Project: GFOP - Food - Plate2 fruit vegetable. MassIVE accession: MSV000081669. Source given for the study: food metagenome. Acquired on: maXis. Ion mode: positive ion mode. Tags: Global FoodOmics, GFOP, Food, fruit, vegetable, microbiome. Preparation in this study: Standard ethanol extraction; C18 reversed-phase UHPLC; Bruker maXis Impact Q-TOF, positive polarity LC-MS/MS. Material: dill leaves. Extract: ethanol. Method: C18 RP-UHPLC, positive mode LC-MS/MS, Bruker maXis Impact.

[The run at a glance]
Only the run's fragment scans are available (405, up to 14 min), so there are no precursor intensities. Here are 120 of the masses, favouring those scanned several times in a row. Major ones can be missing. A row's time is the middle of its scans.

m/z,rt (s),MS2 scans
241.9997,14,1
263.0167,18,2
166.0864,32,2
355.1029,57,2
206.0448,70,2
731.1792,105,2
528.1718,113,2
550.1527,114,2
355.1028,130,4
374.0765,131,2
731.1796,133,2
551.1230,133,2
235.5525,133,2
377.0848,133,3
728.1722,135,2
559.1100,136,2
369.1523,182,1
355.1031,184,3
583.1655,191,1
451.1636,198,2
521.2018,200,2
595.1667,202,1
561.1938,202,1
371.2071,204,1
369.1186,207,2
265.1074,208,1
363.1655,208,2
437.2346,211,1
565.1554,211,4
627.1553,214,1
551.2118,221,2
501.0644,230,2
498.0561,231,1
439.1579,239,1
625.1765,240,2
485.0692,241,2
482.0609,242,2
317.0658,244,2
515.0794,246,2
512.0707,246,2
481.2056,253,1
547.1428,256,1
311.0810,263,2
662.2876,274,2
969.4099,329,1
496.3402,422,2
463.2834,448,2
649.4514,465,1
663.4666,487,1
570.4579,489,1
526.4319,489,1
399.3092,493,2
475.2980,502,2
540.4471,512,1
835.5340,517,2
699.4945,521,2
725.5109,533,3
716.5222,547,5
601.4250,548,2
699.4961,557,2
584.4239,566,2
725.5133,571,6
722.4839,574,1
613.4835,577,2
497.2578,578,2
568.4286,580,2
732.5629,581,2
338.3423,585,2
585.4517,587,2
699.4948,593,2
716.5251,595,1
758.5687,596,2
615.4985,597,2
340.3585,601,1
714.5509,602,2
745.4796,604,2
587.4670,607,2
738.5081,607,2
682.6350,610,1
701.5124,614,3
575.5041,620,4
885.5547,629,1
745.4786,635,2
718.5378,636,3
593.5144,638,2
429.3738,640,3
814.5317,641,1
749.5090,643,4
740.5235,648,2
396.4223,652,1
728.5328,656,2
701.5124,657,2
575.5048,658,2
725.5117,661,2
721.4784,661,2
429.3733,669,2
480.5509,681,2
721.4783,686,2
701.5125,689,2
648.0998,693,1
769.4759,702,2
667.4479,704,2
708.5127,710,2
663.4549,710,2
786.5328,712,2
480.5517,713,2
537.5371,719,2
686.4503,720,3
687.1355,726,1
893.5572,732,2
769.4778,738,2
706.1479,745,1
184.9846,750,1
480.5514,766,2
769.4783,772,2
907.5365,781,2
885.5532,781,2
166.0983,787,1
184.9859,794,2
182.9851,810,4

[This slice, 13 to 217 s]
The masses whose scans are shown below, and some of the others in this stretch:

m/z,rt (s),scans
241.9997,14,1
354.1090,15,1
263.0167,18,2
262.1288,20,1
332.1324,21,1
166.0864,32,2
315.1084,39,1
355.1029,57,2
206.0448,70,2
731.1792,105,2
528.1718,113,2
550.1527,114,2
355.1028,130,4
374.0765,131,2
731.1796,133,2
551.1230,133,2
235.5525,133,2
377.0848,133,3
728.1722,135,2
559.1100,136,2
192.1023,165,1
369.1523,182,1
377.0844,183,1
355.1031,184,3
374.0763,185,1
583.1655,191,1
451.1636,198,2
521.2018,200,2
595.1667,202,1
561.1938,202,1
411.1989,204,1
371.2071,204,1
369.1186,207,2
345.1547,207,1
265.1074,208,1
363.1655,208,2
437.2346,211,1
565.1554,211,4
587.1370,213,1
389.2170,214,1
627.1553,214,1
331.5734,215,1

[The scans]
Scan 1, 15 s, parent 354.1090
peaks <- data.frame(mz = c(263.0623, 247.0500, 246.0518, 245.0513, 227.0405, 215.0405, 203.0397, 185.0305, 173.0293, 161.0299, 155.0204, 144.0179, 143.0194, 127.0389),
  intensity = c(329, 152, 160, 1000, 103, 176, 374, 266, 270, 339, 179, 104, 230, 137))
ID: Candidate ion formulas, none certain: C16H18F2N3O2S+, score 0.86. If right, neutral C16H17F2N3O2S, [M+H]+. Under C16H18F2N3O2S+: assigned product ions: 263.0623 C13H9F2N2O2+, 245.0513 C13H7F2N2O+, 127.0389 C4H9F2S+. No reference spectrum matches.

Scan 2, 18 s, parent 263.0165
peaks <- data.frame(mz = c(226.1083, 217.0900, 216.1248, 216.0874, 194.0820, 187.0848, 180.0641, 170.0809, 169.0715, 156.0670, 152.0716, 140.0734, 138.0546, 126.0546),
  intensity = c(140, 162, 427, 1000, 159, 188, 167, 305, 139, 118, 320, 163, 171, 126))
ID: No formula scored well. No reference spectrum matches.

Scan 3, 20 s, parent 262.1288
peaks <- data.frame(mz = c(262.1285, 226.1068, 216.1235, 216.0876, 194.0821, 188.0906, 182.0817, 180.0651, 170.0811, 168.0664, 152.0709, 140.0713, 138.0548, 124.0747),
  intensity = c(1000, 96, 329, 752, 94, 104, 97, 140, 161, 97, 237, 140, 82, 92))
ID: [M+H]+ of C11H19NO6: Mycosporine serinol, COC1C(=O)CC(O)(CO)CC1=NC(CO)CO. (p = 0.94).
Candidates for C11H19NO6 [M+H]+, with the chance of each:
  Mycosporine serinol, COC1C(=O)CC(O)(CO)CC1=NC(CO)CO 94%
  something else 6%
Peaks:
  124.0747 C7H10NO+
  138.0548 C7H8NO2+
  140.0713 C7H10NO2+
  152.0709 C8H10NO2+
  168.0664 C8H10NO3+
  170.0811 C8H12NO3+ (C3H8O3 lost)
  180.0651 C9H10NO3+
  182.0817 C9H12NO3+
  194.0821 C10H12NO3+
  216.0876 C9H14NO5+ (C2H6O lost)
  216.1235 C10H18NO4+ (CH2O2 lost)
  226.1068 C11H16NO4+ (2 H2O lost)
  262.1285 precursor

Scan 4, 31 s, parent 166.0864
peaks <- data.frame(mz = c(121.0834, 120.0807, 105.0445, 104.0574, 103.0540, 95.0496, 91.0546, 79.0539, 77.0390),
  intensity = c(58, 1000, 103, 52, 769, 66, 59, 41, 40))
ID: Phenylalanine, C9H11NO2, [M+H]+, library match (level 2). SMILES NC(Cc1ccccc1)C(=O)O. (Organic acids and derivatives > Carboxylic acids and derivatives).
Peaks:
  79.0539 C6H7+ (C3H5NO2 lost)
  91.0546 C7H7+ benzyl/tropylium
  95.0496 C6H7O+ (C3H5NO lost)
  103.0540 C8H7+ (CH5NO2 lost)
  120.0807 C8H10N+ phenylalanine immonium

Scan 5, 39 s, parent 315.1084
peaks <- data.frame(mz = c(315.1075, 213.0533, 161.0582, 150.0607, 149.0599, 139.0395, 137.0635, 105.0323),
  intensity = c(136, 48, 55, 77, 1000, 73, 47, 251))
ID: By mass alone: 139.0395 C7H7O3+. Candidate ion formulas, none certain: C15H15N4O4+, score 0.46. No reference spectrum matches.

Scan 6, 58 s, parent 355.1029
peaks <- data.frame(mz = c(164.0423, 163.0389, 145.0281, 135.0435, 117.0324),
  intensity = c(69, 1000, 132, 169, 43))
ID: Neutral formula C16H18O9 ([M+H]+); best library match Chlorogenic Acid, SMILES O=C(C=Cc1ccc(O)c(O)c1)OC1CC(O)(C(=O)O)CC(O)C1O. Alternative with the same formula: Cryptochlorogenic acid (O=C(C=Cc1ccc(O)c(O)c1)OC1C(O)CC(O)(C(=O)O)CC1O). Compound class: Organic oxygen compounds / Organooxygen compounds.
Peaks:
  135.0435 C8H7O2+
  145.0281 C9H5O2+
  163.0389 C9H7O3+

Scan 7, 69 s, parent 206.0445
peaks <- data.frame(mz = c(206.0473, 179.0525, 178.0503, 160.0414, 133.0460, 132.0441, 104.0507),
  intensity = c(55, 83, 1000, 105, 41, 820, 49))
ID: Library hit: xanthurenic acid; C10H7NO4; [M+H]+; O=C(O)c1cc(=O)c2cccc(O)c2[nH]1. Belongs to Organoheterocyclic compounds > Quinolines and derivatives.
Peaks:
  132.0441 C8H6NO+ (C2H2O3 lost)
  178.0503 C9H8NO3+ (CO lost)

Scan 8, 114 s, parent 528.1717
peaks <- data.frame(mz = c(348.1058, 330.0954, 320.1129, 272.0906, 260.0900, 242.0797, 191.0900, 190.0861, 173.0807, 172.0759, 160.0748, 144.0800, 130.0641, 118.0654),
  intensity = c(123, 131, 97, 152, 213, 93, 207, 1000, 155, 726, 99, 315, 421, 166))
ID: Ion C23H30NO13+, likely [M+H]+ of C23H29NO13; structure open. (p = 0.92).
Peaks:
  118.0654 C8H8N+
  144.0800 C10H10N+
  160.0748 C10H10NO+
  172.0759 C11H10NO+
  190.0861 C11H12NO2+
  260.0900 C11H16O7+•
  320.1129 C16H18NO6+
  330.0954 C14H18O9+•
  348.1058 C14H20O10+•

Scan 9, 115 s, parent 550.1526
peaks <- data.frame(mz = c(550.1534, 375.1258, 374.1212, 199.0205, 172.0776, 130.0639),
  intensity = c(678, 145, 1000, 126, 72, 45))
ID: Comes out with scan 8, and the two masses fit one molecule, C23H29NO13, as [M+H]+ there and [M+Na]+ here. The ion is then C23H29NNaO13+.
Peaks:
  199.0205 C6H8NaO6+
  374.1212 C17H21NNaO7+
  550.1534 precursor

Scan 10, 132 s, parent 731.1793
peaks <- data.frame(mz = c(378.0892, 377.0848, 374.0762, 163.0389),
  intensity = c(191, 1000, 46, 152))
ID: The ion is C32H36NaO18+. (p = 1.00). Likely class: Organooxygen compounds.
Peaks:
  163.0389 C9H7O3+
  377.0848 C16H18NaO9+

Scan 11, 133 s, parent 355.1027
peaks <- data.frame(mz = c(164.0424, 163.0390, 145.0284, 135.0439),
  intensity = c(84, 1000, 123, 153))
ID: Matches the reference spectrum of Chlorogenic Acid. Formula C16H18O9, ion [M+H]+, structure O=C(C=Cc1ccc(O)c(O)c1)OC1CC(O)(C(=O)O)CC(O)C1O. Alternative with the same formula: Cryptochlorogenic acid (O=C(C=Cc1ccc(O)c(O)c1)OC1C(O)CC(O)(C(=O)O)CC1O). Belongs to Organic oxygen compounds > Organooxygen compounds.
Peaks:
  135.0439 C8H7O2+
  145.0284 C9H5O2+
  163.0390 C9H7O3+

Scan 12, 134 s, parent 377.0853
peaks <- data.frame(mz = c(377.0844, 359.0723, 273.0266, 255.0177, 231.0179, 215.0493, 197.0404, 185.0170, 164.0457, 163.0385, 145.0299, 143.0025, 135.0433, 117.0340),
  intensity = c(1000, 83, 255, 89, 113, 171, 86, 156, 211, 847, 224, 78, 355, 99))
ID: Elutes with scan 11, and the two masses fit one molecule, C16H18O9, as [M+H]+ there and [M+Na]+ here. So this ion is probably C16H18NaO9+.

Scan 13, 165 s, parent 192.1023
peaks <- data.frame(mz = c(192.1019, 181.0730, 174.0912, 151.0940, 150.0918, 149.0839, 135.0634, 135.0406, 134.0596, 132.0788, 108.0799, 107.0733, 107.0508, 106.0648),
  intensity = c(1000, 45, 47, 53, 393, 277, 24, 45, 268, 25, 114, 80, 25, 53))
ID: The ion is C11H14NO2+. (p = 1.00). Likely class: Pyridines and derivatives.
Peaks:
  106.0648 C7H8N+ (C4H6O2 lost)
  107.0733 C7H9N+•
  108.0799 C7H10N+ (C4H4O2 lost)
  134.0596 C8H8NO+ (C3H6O lost)
  149.0839 C9H11NO+•
  150.0918 C9H12NO+ (C2H2O lost)
  174.0912 C11H12NO+ (H2O lost)
  192.1019 precursor

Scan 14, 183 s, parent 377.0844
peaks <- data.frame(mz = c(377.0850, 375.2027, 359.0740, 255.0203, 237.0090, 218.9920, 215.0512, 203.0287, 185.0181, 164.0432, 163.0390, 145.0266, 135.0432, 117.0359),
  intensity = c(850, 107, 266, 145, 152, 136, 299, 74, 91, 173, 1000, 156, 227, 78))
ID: [M+Na]+ of C16H18O9, probably Chlorogenic Acid, O=C(C=Cc1ccc(O)c(O)c1)OC1CC(O)(C(=O)O)CC(O)C1O. (p = 0.81). Likely class: Cinnamic acids and derivatives. This ion alone may not settle the call.
Peaks:
  135.0432 C8H7O2+
  145.0266 C7H6NaO2+
  163.0390 C9H7O3+ caffeoyl acylium
  359.0740 C16H16NaO8+ (H2O lost)
  377.0850 precursor

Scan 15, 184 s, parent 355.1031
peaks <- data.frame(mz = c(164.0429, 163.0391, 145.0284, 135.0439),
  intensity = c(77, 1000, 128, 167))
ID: Comes out with scan 14, and together they fit one molecule, C16H18O9, as [M+Na]+ there and [M+H]+ here. Level 2: Chlorogenic Acid | C16H18O9 | [M+H]+ | O=C(C=Cc1ccc(O)c(O)c1)OC1CC(O)(C(=O)O)CC(O)C1O Could also be Cryptochlorogenic acid (O=C(C=Cc1ccc(O)c(O)c1)OC1C(O)CC(O)(C(=O)O)CC1O). Belongs to Organooxygen compounds.
Peaks:
  135.0439 C8H7O2+
  145.0284 C9H5O2+
  163.0391 C9H7O3+

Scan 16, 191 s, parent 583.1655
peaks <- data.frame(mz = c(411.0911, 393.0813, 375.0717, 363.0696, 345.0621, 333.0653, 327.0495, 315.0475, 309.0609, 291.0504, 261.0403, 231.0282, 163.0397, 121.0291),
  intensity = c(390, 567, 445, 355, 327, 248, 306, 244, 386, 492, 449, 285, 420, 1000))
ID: Ion C26H31O15+, likely [M+H]+ of C26H30O15; structure open. (p = 0.97).
Candidates for C26H30O15 [M+H]+, with the chance of each:
  O=C(CC(=O)c1c(O)c(C2OCC(O)C(O)C2O)c(O)c(C2OC(CO)C(O)C(O)C2O)c1O)c1ccc(O)cc1 12%
  something else 88%
Peaks:
  121.0291 C7H5O2+
  163.0397 C9H7O3+
  231.0282 C12H7O5+
  261.0403 C13H9O6+
  291.0504 C14H11O7+
  309.0609 C14H13O8+
  327.0495 C17H11O7+
  333.0653 C9H17O13+
  363.0696 C17H15O9+
  375.0717 C18H15O9+
  393.0813 C18H17O10+
  411.0911 C18H19O11+

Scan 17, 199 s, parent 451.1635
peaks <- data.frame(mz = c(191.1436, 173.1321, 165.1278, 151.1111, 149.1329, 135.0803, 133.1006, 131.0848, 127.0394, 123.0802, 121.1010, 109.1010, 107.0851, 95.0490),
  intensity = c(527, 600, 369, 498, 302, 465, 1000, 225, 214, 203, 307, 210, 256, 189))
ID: The ion is C19H31O10S+. (p = 0.98).
Peaks:
  95.0490 C6H7O+
  107.0851 C8H11+
  109.1010 C8H13+
  121.1010 C9H13+
  123.0802 C8H11O+
  127.0394 C6H7O3+
  131.0848 C10H11+
  133.1006 C10H13+
  135.0803 C9H11O+
  149.1329 C11H17+
  151.1111 C10H15O+
  165.1278 C11H17O+
  173.1321 C13H17+
  191.1436 C13H19O+

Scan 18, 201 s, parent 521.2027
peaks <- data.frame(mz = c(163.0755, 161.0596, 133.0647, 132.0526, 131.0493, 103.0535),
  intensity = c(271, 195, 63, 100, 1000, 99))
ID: The ion is C26H33O11+. (p = 1.00).
Peaks:
  103.0535 C8H7+
  131.0493 C9H7O+
  133.0647 C9H9O+
  161.0596 C10H9O2+
  163.0755 C10H11O2+

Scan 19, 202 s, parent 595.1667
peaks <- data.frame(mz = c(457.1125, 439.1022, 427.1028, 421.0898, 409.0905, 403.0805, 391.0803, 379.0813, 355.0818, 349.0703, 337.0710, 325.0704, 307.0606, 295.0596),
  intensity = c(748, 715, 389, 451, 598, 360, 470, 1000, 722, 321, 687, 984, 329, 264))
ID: C27H30O15, seen as [M+H]+. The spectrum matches Vicenin 2, O=c1cc(-c2ccc(O)cc2)oc2c(C3OC(CO)C(O)C(O)C3O)c(O)c(C3OC(CO)C(O)C(O)C3O)c(O)c12 (MSI level 2). Could also be 5,7-dihydroxy-3-(4-hydroxyphenyl)-6,8-bis[3,4,5-trihydroxy-6-(hydroxymethyl)oxan-2-yl]chromen-4-one (O=c1c(-c2ccc(O)cc2)coc2c(C3OC(CO)C(O)C(O)C3O)c(O)c(C3OC(CO)C(O)C(O)C3O)c(O)c12). (Phenylpropanoids and polyketides > Flavonoids).
Peaks:
  295.0596 C17H11O5+
  307.0606 C18H11O5+
  325.0704 C18H13O6+
  337.0710 C19H13O6+
  355.0818 C19H15O7+
  427.1028 C22H19O9+
  457.1125 C23H21O10+

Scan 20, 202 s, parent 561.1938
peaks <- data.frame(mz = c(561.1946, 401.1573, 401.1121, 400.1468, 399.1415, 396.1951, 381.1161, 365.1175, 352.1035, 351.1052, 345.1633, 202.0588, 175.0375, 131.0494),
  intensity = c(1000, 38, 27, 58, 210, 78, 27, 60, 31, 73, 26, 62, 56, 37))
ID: The ion is C26H34NaO12+. This scan alone may not settle the call. (p = 0.92).
Candidates for C26H34O12 [M+Na]+, with the chance of each:
  olivil 4-O-glucopyranoside, COc1cc(CC2(O)COC(c3ccc(OC4OC(CO)C(O)C(O)C4O)c(OC)c3)C2CO)ccc1O 20%
  COc1cc(O)cc(CC2(O)COC(c3ccc(OC4OC(CO)C(O)C(O)C4O)c(OC)c3)C2CO)c1 3%
  something else 77%
Peaks:
  131.0494 C9H7O+
  175.0375 C8H8NaO3+
  351.1052 C15H20NaO8+
  381.1161 C16H22NaO9+
  399.1415 C20H24NaO7+
  401.1573 C20H26NaO7+
  561.1946 precursor

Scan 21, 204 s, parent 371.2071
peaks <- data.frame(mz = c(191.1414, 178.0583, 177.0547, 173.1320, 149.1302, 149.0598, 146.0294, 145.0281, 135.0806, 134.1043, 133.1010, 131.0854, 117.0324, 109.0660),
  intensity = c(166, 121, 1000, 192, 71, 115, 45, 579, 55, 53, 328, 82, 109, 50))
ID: Best ion formula, uncertain: C19H31O7+. This scan alone may not settle the call. (p = 0.74).
Peaks:
  131.0854 C10H11+
  133.1010 C10H13+
  135.0806 C9H11O+
  145.0281 C9H5O2+
  149.0598 C9H9O2+
  173.1320 C13H17+
  177.0547 C10H9O3+

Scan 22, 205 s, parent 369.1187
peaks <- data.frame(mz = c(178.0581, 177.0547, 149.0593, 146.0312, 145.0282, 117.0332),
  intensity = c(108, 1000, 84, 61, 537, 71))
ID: Level 2: 4-Feruloylquinic acid | C17H20O9 | [M+H]+ | COc1cc(C=CC(=O)OC2C(O)CC(O)(C(=O)O)CC2O)ccc1O Alternative with the same formula: 3-O-Feruloylquinic acid (COc1cc(C=CC(=O)OC2CC(O)(C(=O)O)CC(O)C2O)ccc1O). (Organooxygen compounds).
Peaks:
  117.0332 C8H5O+
  145.0282 C9H5O2+
  149.0593 C9H9O2+
  177.0547 C10H9O3+

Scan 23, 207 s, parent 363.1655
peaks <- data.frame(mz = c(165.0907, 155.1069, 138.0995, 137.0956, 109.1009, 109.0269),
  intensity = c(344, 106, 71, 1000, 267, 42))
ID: The ion is C16H27O9+. (p = 0.98).
Peaks:
  109.1009 C8H13+
  137.0956 C9H13O+
  155.1069 C9H15O2+
  165.0907 C10H13O2+

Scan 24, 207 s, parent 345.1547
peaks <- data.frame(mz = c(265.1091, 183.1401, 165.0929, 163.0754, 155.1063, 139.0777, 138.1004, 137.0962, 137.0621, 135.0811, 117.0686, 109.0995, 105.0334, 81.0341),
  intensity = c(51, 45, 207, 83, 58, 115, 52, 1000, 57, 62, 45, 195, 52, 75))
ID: The ion is C16H25O8+. This ion alone may not settle the call. (p = 0.96).
Peaks:
  81.0341 C5H5O+
  105.0334 C7H5O+
  135.0811 C9H11O+
  137.0962 C9H13O+
  155.1063 C9H15O2+
  163.0754 C10H11O2+

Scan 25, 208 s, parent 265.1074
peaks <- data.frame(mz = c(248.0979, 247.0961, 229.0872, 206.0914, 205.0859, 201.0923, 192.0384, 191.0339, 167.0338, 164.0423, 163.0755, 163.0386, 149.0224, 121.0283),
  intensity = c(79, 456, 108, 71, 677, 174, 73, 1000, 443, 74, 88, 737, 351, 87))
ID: Ion C14H17O5+, likely [M+H]+ of C14H16O5; structure open. (p = 0.96). Likely class: Benzopyrans.
Peaks:
  121.0283 C7H5O2+
  149.0224 C8H5O3+
  163.0386 C9H7O3+
  163.0755 C10H11O2+
  167.0338 C8H7O4+ (C6H10O lost)
  191.0339 C10H7O4+ (C4H10O lost)
  205.0859 C12H13O3+ (C2H4O2 lost)
  247.0961 C14H15O4+ (H2O lost)

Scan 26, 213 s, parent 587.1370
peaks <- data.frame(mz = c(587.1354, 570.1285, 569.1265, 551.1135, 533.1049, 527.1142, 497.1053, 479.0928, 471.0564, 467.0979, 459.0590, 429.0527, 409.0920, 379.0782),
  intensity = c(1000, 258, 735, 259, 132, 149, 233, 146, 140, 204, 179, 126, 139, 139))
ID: [M+Na]+ of C26H28O14: Isoschaftoside, O=c1cc(-c2ccc(O)cc2)oc2c(C3OC(CO)C(O)C(O)C3O)c(O)c(C3OCC(O)C(O)C3O)c(O)c12, or an isomer much like it. (p = 0.90). Likely class: Flavonoids. This ion alone may not settle the call.
Peaks:
  379.0782 C19H16NaO7+
  409.0920 C22H17O8+
  467.0979 C24H19O10+
  497.1053 C23H22NaO11+ (C3H6O3 lost)
  527.1142 C24H24NaO12+ (C2H4O2 lost)
  569.1265 C26H26NaO13+ (H2O lost)
  587.1354 precursor

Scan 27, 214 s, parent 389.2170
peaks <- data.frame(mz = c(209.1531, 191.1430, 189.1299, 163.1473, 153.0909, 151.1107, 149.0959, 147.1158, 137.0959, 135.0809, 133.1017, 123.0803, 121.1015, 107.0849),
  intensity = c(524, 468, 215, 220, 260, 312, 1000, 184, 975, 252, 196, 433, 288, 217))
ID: Ion C19H33O8+, likely [M+H]+ of C19H32O8; structure open. (p = 0.95).
Peaks:
  107.0849 C8H11+
  121.1015 C9H13+
  123.0803 C8H11O+
  133.1017 C10H13+
  135.0809 C9H11O+
  137.0959 C9H13O+
  147.1158 C11H15+
  149.0959 C10H13O+
  153.0909 C9H13O2+
  163.1473 C12H19+
  191.1430 C13H19O+
  209.1531 C13H21O2+

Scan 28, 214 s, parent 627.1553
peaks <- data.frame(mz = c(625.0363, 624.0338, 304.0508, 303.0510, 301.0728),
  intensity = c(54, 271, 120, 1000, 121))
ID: The ion is C27H31O17+. (p = 0.99). Likely class: Flavonoids.
Candidates, with the chance of each:
  Delphinidin 3,5-diglucoside, OCC1OC(Oc2cc3c(OC4OC(CO)C(O)C(O)C4O)cc(O)cc3[o+]c2-c2cc(O)c(O)c(O)c2)C(O)C(O)C1O as [M]+ 12%
  q-Gal-glu, O=c1c(OC2OC(CO)C(O)C(O)C2O)c(-c2ccc(O)c(O)c2)oc2cc(OC3OC(CO)C(O)C(O)C3O)cc(O)c12 as [M+H]+ 8%
  something else 80%
Peaks:
  303.0510 C15H11O7+

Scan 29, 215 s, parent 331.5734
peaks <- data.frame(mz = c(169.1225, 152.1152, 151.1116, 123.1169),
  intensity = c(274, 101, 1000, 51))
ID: By mass alone: 123.1169 C9H15+. No formula scored well. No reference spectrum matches.

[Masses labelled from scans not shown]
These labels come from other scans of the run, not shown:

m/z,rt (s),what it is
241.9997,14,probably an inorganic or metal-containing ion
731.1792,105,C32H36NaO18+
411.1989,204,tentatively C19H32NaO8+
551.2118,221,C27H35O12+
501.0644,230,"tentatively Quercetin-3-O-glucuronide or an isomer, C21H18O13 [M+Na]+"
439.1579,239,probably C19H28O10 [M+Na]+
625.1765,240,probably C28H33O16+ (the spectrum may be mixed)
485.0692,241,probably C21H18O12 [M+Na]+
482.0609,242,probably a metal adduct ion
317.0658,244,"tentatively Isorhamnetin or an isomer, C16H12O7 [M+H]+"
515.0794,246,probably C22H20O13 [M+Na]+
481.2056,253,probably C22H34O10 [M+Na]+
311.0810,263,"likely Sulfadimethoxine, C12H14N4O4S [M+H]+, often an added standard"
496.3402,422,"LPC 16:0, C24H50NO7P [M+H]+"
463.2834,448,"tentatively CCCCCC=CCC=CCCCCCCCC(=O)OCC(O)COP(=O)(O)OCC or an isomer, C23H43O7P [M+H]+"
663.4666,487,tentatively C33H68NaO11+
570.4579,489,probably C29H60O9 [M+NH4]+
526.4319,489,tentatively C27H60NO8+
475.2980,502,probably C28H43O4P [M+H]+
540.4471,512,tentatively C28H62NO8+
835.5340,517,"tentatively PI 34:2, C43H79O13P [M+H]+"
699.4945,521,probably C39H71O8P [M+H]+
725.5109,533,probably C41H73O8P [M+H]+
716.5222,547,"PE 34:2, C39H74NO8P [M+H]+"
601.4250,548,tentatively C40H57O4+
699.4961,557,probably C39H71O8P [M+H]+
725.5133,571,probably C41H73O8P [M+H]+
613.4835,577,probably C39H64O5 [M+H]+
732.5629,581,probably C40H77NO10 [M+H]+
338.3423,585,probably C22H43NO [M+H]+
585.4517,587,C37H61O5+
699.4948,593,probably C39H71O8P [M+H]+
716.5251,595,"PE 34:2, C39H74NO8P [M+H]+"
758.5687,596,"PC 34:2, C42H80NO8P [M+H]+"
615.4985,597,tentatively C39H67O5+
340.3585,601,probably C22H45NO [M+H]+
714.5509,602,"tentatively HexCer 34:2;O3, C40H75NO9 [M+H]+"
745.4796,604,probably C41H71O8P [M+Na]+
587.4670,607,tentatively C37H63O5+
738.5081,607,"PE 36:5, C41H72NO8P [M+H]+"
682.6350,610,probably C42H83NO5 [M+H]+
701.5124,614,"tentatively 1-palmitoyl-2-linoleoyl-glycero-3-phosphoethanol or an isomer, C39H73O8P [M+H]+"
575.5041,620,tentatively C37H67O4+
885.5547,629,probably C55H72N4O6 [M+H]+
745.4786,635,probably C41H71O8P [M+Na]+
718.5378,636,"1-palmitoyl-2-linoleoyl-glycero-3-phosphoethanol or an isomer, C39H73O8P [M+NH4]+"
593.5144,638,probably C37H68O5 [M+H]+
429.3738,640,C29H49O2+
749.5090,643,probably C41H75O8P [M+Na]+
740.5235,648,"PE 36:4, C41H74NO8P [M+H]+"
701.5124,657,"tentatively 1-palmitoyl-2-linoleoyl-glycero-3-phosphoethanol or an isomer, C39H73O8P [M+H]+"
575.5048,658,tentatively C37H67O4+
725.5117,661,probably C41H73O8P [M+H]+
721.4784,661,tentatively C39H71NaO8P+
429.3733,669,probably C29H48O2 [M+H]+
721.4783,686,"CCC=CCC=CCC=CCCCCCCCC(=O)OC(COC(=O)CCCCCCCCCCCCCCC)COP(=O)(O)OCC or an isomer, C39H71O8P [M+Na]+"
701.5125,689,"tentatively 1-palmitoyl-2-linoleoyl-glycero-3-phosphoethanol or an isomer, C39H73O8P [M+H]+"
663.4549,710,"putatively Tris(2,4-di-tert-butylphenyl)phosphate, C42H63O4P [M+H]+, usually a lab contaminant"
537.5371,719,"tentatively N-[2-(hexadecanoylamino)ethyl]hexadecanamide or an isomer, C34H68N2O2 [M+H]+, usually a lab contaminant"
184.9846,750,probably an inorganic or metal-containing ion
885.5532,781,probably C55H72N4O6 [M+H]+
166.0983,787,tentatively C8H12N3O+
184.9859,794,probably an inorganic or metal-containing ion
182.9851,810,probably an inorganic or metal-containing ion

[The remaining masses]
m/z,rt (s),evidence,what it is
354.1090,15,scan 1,unknown
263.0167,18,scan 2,unknown
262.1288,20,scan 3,"Mycosporine serinol, C11H19NO6 [M+H]+"
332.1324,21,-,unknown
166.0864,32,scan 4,"putatively Phenylalanine, C9H11NO2 [M+H]+"
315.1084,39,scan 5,unknown
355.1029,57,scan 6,"putatively Chlorogenic Acid or an isomer, C16H18O9 [M+H]+"
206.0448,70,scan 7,"putatively xanthurenic acid, C10H7NO4 [M+H]+"
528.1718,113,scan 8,probably C23H29NO13 [M+H]+
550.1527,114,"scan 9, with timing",probably [M+Na]+ of the molecule that gives 528.1718 (C23H29NO13)
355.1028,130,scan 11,"putatively Chlorogenic Acid or an isomer, C16H18O9 [M+H]+"
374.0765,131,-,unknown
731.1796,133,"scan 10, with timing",probably [2M+Na]+ of the molecule that gives 355.1028 (putatively Chlorogenic Acid or an isomer)
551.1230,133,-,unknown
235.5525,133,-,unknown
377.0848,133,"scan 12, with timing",probably [M+Na]+ of the molecule that gives 355.1028 (putatively Chlorogenic Acid or an isomer)
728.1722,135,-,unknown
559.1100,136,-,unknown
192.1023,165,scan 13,C11H14NO2+
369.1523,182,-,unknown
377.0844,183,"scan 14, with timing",probably [M+Na]+ of the molecule that gives 355.1031 (putatively Chlorogenic Acid or an isomer)
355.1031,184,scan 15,"putatively Chlorogenic Acid or an isomer, C16H18O9 [M+H]+"
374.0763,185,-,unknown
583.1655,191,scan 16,probably C26H30O15 [M+H]+
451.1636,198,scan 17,C19H31O10S+
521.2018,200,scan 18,C26H33O11+
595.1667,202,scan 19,"putatively Vicenin 2 or an isomer, C27H30O15 [M+H]+"
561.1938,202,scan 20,probably C26H34NaO12+
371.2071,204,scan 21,tentatively C19H31O7+
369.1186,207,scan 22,"putatively 4-Feruloylquinic acid or an isomer, C17H20O9 [M+H]+"
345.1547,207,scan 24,probably C16H25O8+
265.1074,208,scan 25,probably C14H16O5 [M+H]+
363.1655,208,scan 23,C16H27O9+
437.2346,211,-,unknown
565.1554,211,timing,probably [M+H]+ of the molecule that gives 587.1370 (likely Isoschaftoside or an isomer)
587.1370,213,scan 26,"likely Isoschaftoside or an isomer, C26H28O14 [M+Na]+"
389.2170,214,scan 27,probably C19H32O8 [M+H]+
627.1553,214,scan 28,C27H31O17+
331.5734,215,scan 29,unknown
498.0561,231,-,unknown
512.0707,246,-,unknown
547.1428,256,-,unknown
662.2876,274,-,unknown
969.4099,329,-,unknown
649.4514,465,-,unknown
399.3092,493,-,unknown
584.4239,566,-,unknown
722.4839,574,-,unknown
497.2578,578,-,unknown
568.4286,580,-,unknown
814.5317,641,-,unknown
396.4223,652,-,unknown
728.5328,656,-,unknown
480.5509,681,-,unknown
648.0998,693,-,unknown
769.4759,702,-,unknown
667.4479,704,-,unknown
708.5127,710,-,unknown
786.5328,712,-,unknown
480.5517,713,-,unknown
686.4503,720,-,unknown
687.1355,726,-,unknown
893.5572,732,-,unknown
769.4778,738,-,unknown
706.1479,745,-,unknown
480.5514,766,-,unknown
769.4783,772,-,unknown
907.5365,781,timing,probably [M+Na]+ of the molecule that gives 885.5532 (C55H72N4O6)

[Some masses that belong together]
- At 113 s, 2 masses probably come from one molecule, C23H29NO13: 528.1718 [M+H]+ and 550.1527 [M+Na]+.
- At 130 s, 3 masses probably come from one molecule, putatively Chlorogenic Acid or an isomer (C16H18O9): 355.1028 [M+H]+, 377.0848 [M+Na]+ and 731.1796 [2M+Na]+.
- At 184 s, 2 masses probably come from one molecule, putatively Chlorogenic Acid or an isomer (C16H18O9): 355.1031 [M+H]+ and 377.0844 [M+Na]+.
- At 213 s, 2 masses probably come from one molecule, likely Isoschaftoside or an isomer (C26H28O14): 587.1370 [M+Na]+ and 565.1554 [M+H]+.
- At 781 s, 2 masses probably come from one molecule, C55H72N4O6: 885.5532 [M+H]+ and 907.5365 [M+Na]+.